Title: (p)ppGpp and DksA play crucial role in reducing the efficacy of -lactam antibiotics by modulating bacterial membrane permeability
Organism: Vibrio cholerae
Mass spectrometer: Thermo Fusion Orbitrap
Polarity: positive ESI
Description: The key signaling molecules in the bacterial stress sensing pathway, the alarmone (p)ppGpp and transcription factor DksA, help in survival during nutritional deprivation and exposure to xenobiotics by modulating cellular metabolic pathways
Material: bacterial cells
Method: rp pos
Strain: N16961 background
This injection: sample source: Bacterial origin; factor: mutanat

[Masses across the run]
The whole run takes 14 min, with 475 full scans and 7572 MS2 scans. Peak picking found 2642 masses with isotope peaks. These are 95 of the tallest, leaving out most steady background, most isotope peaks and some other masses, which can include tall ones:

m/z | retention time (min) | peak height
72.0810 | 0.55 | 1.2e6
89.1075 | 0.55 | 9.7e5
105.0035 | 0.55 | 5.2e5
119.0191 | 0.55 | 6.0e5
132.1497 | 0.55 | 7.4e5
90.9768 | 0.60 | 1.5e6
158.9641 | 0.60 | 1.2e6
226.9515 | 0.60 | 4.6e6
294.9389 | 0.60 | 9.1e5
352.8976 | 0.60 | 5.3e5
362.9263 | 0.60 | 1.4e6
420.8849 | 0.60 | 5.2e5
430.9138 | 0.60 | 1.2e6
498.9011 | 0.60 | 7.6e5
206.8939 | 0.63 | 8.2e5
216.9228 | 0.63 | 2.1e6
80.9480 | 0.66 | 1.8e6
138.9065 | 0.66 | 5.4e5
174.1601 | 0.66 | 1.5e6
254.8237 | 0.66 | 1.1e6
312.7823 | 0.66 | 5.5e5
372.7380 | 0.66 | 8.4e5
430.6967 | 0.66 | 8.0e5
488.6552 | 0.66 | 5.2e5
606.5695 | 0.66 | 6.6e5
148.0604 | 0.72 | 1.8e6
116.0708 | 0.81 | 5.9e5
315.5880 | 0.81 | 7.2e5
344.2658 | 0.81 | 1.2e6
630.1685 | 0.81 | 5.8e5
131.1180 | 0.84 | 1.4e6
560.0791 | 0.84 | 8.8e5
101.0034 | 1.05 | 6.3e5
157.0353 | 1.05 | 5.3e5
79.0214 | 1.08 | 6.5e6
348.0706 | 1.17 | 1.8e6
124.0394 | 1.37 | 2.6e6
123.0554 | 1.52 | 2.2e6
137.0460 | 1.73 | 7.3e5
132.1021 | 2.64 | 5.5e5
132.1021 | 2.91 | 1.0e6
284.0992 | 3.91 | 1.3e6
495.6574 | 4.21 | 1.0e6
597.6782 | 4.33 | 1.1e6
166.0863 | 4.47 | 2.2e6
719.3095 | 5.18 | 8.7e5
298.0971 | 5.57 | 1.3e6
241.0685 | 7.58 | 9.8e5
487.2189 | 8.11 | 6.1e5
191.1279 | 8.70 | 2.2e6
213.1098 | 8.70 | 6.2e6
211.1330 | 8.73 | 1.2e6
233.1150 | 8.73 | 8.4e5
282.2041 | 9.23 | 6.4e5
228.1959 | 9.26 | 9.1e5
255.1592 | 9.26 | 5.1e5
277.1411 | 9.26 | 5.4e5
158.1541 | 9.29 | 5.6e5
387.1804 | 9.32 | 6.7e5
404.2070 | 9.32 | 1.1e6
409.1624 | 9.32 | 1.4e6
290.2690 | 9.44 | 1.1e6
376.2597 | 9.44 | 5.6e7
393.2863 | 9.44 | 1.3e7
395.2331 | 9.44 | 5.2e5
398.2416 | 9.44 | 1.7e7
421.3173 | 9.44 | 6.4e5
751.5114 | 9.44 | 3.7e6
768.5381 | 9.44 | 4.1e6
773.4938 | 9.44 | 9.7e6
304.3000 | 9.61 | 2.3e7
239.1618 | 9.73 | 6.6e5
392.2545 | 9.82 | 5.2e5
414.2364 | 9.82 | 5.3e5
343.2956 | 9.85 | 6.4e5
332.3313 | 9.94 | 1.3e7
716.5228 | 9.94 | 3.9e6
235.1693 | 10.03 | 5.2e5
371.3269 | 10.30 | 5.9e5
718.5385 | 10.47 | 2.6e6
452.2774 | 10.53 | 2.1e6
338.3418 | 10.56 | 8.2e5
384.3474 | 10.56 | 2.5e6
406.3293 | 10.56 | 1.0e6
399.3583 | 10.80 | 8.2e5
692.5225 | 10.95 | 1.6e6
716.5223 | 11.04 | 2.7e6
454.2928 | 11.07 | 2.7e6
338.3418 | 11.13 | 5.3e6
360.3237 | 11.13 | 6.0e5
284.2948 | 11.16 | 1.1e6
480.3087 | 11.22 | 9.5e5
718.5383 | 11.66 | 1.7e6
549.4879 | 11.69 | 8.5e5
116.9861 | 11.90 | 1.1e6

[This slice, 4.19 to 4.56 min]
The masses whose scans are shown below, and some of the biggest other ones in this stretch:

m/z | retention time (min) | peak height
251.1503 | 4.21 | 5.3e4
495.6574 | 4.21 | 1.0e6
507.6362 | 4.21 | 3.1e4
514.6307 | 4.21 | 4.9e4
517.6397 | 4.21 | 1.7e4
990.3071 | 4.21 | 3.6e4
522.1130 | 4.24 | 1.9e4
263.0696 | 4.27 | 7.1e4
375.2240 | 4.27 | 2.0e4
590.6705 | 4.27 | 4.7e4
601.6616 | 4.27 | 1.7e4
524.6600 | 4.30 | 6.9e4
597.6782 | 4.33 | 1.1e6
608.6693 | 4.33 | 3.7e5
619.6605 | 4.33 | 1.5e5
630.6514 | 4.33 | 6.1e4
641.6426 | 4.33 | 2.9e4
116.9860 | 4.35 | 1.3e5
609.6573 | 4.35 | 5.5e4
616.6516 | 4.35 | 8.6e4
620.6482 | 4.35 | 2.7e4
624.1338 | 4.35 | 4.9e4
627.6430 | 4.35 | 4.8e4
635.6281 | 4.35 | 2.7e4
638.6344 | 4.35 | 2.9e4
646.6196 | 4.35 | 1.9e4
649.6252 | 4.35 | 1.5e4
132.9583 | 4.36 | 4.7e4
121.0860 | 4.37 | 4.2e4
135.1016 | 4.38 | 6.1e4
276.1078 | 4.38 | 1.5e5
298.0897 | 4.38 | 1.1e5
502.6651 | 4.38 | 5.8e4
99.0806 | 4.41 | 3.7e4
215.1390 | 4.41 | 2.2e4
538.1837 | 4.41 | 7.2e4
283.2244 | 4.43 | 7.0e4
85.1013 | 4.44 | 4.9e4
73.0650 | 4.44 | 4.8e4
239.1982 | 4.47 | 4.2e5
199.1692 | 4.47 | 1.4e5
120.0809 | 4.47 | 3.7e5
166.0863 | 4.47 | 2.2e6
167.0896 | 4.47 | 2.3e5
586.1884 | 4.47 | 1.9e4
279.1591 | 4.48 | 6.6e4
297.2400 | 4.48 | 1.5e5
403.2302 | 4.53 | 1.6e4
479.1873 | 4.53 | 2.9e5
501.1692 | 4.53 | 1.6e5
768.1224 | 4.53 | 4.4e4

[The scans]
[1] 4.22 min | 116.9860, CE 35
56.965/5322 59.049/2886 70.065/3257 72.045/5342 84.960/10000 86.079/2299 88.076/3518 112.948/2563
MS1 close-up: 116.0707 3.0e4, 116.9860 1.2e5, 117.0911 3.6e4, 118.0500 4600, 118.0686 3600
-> Reads as inorganic or metal-containing ion. This scan alone may not settle the call.

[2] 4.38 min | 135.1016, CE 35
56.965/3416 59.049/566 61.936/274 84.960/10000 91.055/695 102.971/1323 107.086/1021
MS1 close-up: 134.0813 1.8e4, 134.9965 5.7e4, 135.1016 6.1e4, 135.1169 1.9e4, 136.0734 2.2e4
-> Best ion formula, uncertain: C6H15O3+. Much of the strong signal is not assigned to this ion. The spectrum may be mixed.

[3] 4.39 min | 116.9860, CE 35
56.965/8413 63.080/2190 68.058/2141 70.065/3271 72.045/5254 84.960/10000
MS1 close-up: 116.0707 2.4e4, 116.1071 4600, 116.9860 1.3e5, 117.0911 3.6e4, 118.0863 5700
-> Reads as inorganic or metal-containing ion. This scan alone may not settle the call.

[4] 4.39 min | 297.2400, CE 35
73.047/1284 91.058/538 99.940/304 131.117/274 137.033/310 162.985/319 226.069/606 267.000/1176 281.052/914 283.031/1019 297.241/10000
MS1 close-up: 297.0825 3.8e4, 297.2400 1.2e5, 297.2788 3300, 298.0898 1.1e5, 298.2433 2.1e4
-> The ion is C16H34NaO3+. Another ion of the same compound would help confirm this.

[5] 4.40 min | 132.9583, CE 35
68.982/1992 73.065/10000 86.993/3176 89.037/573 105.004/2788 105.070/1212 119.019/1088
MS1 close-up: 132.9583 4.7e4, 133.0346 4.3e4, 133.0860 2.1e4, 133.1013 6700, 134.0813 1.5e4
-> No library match. No confident formula. The spectrum may be mixed.

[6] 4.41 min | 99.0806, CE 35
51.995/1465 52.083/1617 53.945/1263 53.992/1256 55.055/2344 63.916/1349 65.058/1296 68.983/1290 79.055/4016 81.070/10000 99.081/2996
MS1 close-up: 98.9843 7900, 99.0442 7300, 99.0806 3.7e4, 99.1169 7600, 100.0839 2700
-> The ion is C6H11O+.

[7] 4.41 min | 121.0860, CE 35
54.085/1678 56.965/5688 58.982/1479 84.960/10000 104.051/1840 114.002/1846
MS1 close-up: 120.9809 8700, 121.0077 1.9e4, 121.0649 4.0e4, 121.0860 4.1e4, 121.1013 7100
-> C5H13O3+; most likely C5H12O3 as [M+H]+. No structure assigned. Much of the strong signal is not assigned to this ion. The spectrum may be mixed.

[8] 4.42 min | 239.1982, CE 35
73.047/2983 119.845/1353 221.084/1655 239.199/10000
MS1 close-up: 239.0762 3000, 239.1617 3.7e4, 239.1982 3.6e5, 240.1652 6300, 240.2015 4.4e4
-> Reads as siloxane background ion. This scan alone may not settle the call.

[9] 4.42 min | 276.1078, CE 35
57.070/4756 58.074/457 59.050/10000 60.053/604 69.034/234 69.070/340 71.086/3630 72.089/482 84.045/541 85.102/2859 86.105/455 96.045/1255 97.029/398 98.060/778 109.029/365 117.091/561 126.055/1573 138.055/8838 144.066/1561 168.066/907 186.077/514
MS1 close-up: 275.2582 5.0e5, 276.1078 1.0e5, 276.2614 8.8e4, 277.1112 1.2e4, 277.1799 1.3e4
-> Likely N-Acetylmuramic Acid, CC(=O)NC1C(O)OC(CO)C(O)C1OC(C)C(=O)O (C11H19NO8, [M+H-H2O]+). Class: Organooxygen compounds.
Peak formulas, by exact mass:
  186.077 C8H12NO4+ (C3H6O3 lost)
  168.066 C8H10NO3+
  144.066 C6H10NO3+
  138.055 C7H8NO2+
  126.055 C6H8NO2+
  117.091 C6H13O2+
  98.060 C5H8NO+
  96.045 C5H6NO+
  85.102 C6H13+
  84.045 C4H6NO+
  71.086 C5H11+
  59.050 C3H7O+
  57.070 C4H9+
Candidates, with the chance of each:
  N-Acetylmuramic Acid, CC(=O)NC1C(O)OC(CO)C(O)C1OC(C)C(=O)O as [M+H-H2O]+, p=86%
  CC(=O)NC1C2COC(O2)C(O)C1OC(C)C(=O)O as [M+H]+, p=3%
  not listed, p=11%

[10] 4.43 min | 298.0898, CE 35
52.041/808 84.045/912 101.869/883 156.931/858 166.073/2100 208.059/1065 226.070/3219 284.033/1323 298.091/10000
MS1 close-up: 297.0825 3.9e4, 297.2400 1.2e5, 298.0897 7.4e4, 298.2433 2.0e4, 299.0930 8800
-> Best ion formula, uncertain: C11H17NNaO7+.

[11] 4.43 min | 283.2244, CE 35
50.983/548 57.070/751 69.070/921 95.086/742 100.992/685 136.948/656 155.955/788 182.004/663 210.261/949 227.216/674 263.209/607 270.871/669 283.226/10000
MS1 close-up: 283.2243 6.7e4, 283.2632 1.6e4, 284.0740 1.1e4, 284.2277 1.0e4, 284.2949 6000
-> The ion is C15H32NaO3+. Another ion of the same compound would help confirm this.

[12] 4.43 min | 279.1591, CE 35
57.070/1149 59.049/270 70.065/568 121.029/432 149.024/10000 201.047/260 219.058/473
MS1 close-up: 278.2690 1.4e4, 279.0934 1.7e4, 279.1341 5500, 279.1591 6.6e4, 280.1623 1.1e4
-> Likely Dibutyl phthalate, CCCCOC(=O)c1ccccc1C(=O)OCCCC or a close isomer (C16H22O4, [M+H]+). Class: Benzene and substituted derivatives.
Peak formulas, by exact mass:
  149.024 C8H5O3+
  121.029 C7H5O2+
  57.070 C4H9+

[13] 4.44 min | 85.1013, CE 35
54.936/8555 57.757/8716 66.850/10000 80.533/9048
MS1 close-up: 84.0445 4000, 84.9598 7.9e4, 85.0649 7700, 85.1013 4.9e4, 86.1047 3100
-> Best ion formula, uncertain: C6H13+. This scan alone may not settle the call. Much of the strong signal is not assigned to this ion. The spectrum may be mixed.

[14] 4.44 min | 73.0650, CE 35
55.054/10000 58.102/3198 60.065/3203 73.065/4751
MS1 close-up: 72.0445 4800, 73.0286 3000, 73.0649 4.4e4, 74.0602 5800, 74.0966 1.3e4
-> The ion is C4H9O+.
Peak formulas, by exact mass:
  73.065 C4H9O+ (precursor)
  55.054 C4H7+ (H2O lost)
Candidates for C4H8O [M+H]+, with the chance of each:
  2-methylpropanal, CC(C)C=O, p=14%
  Butanone, CCC(C)=O, p=7%
  Butanal, CCCC=O, p=4%
  not listed, p=75%

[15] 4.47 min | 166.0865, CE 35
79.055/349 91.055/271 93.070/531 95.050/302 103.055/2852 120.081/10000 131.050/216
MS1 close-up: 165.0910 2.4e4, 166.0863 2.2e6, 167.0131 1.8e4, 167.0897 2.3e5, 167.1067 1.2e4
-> Level 2: Phenylalanine | C9H11NO2 | [M+H]+ | NC(Cc1ccccc1)C(=O)O. Belongs to Organic acids and derivatives > Carboxylic acids and derivatives.
Peak formulas, by exact mass:
  120.081 C8H10N+ phenylalanine immonium
  103.055 C8H7+ (CH5NO2 lost)
  95.050 C6H7O+ (C3H5NO lost)
  93.070 C7H9+ (piece *Cc1ccccc1)
  91.055 C7H7+ benzyl/tropylium
  79.055 C6H7+ (piece *c1ccccc1)

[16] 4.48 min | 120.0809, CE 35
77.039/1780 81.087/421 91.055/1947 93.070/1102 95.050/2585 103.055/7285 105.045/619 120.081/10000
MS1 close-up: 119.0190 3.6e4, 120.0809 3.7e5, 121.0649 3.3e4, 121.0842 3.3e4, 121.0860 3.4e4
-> Elutes with scan 15, whose fragments include this mass, so it may be a piece broken off in the ion source. From this scan alone: The ion is C8H10N+. May be an in-source fragment.
Peak formulas, by exact mass:
  120.081 C8H10N+ (precursor)
  103.055 C8H7+ (NH3 lost)
  93.070 C7H9+ (HCN lost)
  91.055 C7H7+ (CH3N lost)
  77.039 C6H5+ (C2H5N lost)

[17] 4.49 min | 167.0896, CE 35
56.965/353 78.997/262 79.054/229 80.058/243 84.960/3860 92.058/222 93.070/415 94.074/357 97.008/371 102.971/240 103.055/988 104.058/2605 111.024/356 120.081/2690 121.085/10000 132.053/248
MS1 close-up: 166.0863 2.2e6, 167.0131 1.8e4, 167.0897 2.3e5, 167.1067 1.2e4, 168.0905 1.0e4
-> The ion is C9H12NO2+. The selected precursor is its M+1 isotope peak.

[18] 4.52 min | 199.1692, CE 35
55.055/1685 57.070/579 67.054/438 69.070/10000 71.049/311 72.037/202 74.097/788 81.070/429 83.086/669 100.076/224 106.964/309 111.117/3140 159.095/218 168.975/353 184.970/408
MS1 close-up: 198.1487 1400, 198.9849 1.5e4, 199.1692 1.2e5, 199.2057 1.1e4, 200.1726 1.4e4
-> The ion is C12H23O2+.
Peak formulas, by exact mass:
  111.117 C8H15+ (C4H8O2 lost)
  83.086 C6H11+
  81.070 C6H9+
  69.070 C5H9+
  67.054 C5H7+
  57.070 C4H9+
  55.055 C4H7+

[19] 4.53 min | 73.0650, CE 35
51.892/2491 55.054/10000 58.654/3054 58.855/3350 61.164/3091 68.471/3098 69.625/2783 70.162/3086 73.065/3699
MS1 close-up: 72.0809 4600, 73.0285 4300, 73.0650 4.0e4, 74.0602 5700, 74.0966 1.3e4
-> The ion is C4H9O+. This scan alone may not settle the call. Much of the strong signal is not assigned to this ion.

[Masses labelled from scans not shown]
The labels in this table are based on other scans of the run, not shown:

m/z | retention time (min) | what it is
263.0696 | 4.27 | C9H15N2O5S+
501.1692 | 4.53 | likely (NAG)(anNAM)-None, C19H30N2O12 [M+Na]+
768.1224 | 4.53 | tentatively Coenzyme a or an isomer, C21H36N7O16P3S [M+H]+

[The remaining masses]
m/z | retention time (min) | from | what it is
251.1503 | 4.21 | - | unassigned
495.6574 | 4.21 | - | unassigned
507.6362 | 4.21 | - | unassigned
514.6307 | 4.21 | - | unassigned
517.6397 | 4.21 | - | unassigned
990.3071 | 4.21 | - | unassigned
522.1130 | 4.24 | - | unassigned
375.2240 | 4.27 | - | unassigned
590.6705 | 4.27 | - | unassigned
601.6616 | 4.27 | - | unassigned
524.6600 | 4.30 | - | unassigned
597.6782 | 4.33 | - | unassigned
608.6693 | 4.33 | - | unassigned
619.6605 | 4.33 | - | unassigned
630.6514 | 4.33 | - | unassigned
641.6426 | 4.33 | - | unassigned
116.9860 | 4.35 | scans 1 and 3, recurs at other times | probably an inorganic or metal-containing ion (perhaps background, or a peak's tail)
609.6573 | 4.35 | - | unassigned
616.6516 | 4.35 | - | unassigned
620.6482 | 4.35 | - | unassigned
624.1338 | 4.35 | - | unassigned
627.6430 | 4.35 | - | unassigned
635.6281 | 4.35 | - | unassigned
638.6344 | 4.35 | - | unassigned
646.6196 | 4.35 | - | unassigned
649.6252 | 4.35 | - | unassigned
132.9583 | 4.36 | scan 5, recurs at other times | unassigned (perhaps background, or a peak's tail)
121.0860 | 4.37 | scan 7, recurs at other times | probably C5H12O3 [M+H]+ (the spectrum may be mixed) (perhaps background, or a peak's tail)
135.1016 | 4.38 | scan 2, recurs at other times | tentatively C6H15O3+ (the spectrum may be mixed) (perhaps background, or a peak's tail)
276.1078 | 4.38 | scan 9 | likely N-Acetylmuramic Acid, C11H19NO8 [M+H-H2O]+
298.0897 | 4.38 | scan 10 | tentatively C11H17NNaO7+
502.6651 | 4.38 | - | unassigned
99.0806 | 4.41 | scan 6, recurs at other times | probably C6H11O+ (perhaps background, or a peak's tail)
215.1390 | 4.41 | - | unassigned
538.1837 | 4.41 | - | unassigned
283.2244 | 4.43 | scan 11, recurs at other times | probably C15H32NaO3+ (perhaps background, or a peak's tail)
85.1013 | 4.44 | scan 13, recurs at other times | tentatively C6H13+ (the spectrum may be mixed) (perhaps background, or a peak's tail)
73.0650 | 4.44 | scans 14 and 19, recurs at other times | C4H9O+ (perhaps background, or a peak's tail)
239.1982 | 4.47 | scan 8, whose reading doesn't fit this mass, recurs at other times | unassigned (perhaps background, or a peak's tail)
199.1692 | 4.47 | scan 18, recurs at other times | C12H23O2+ (perhaps background, or a peak's tail)
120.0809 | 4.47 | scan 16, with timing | C8H10N+, probably an in-source fragment of the molecule that gives 166.0863 (putatively Phenylalanine)
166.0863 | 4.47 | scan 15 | putatively Phenylalanine, C9H11NO2 [M+H]+
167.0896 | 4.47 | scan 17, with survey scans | probably an isotope peak of 166.0863
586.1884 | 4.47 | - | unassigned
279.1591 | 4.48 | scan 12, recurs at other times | likely Dibutyl phthalate or an isomer, C16H22O4 [M+H]+, usually a lab contaminant (perhaps background, or a peak's tail)
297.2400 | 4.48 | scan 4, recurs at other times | probably C16H34NaO3+ (perhaps background, or a peak's tail)
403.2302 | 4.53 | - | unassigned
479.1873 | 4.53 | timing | probably [M+H]+ of the molecule that gives 501.1692 (likely (NAG)(anNAM)-None)

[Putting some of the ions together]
- At 4.47 min, 2 masses probably come from one molecule, putatively Phenylalanine (C9H11NO2): 166.0863 [M+H]+ and 120.0809 fragment.
- At 4.53 min, 2 masses probably come from one molecule, likely (NAG)(anNAM)-None (C19H30N2O12): 501.1692 [M+Na]+ and 479.1873 [M+H]+.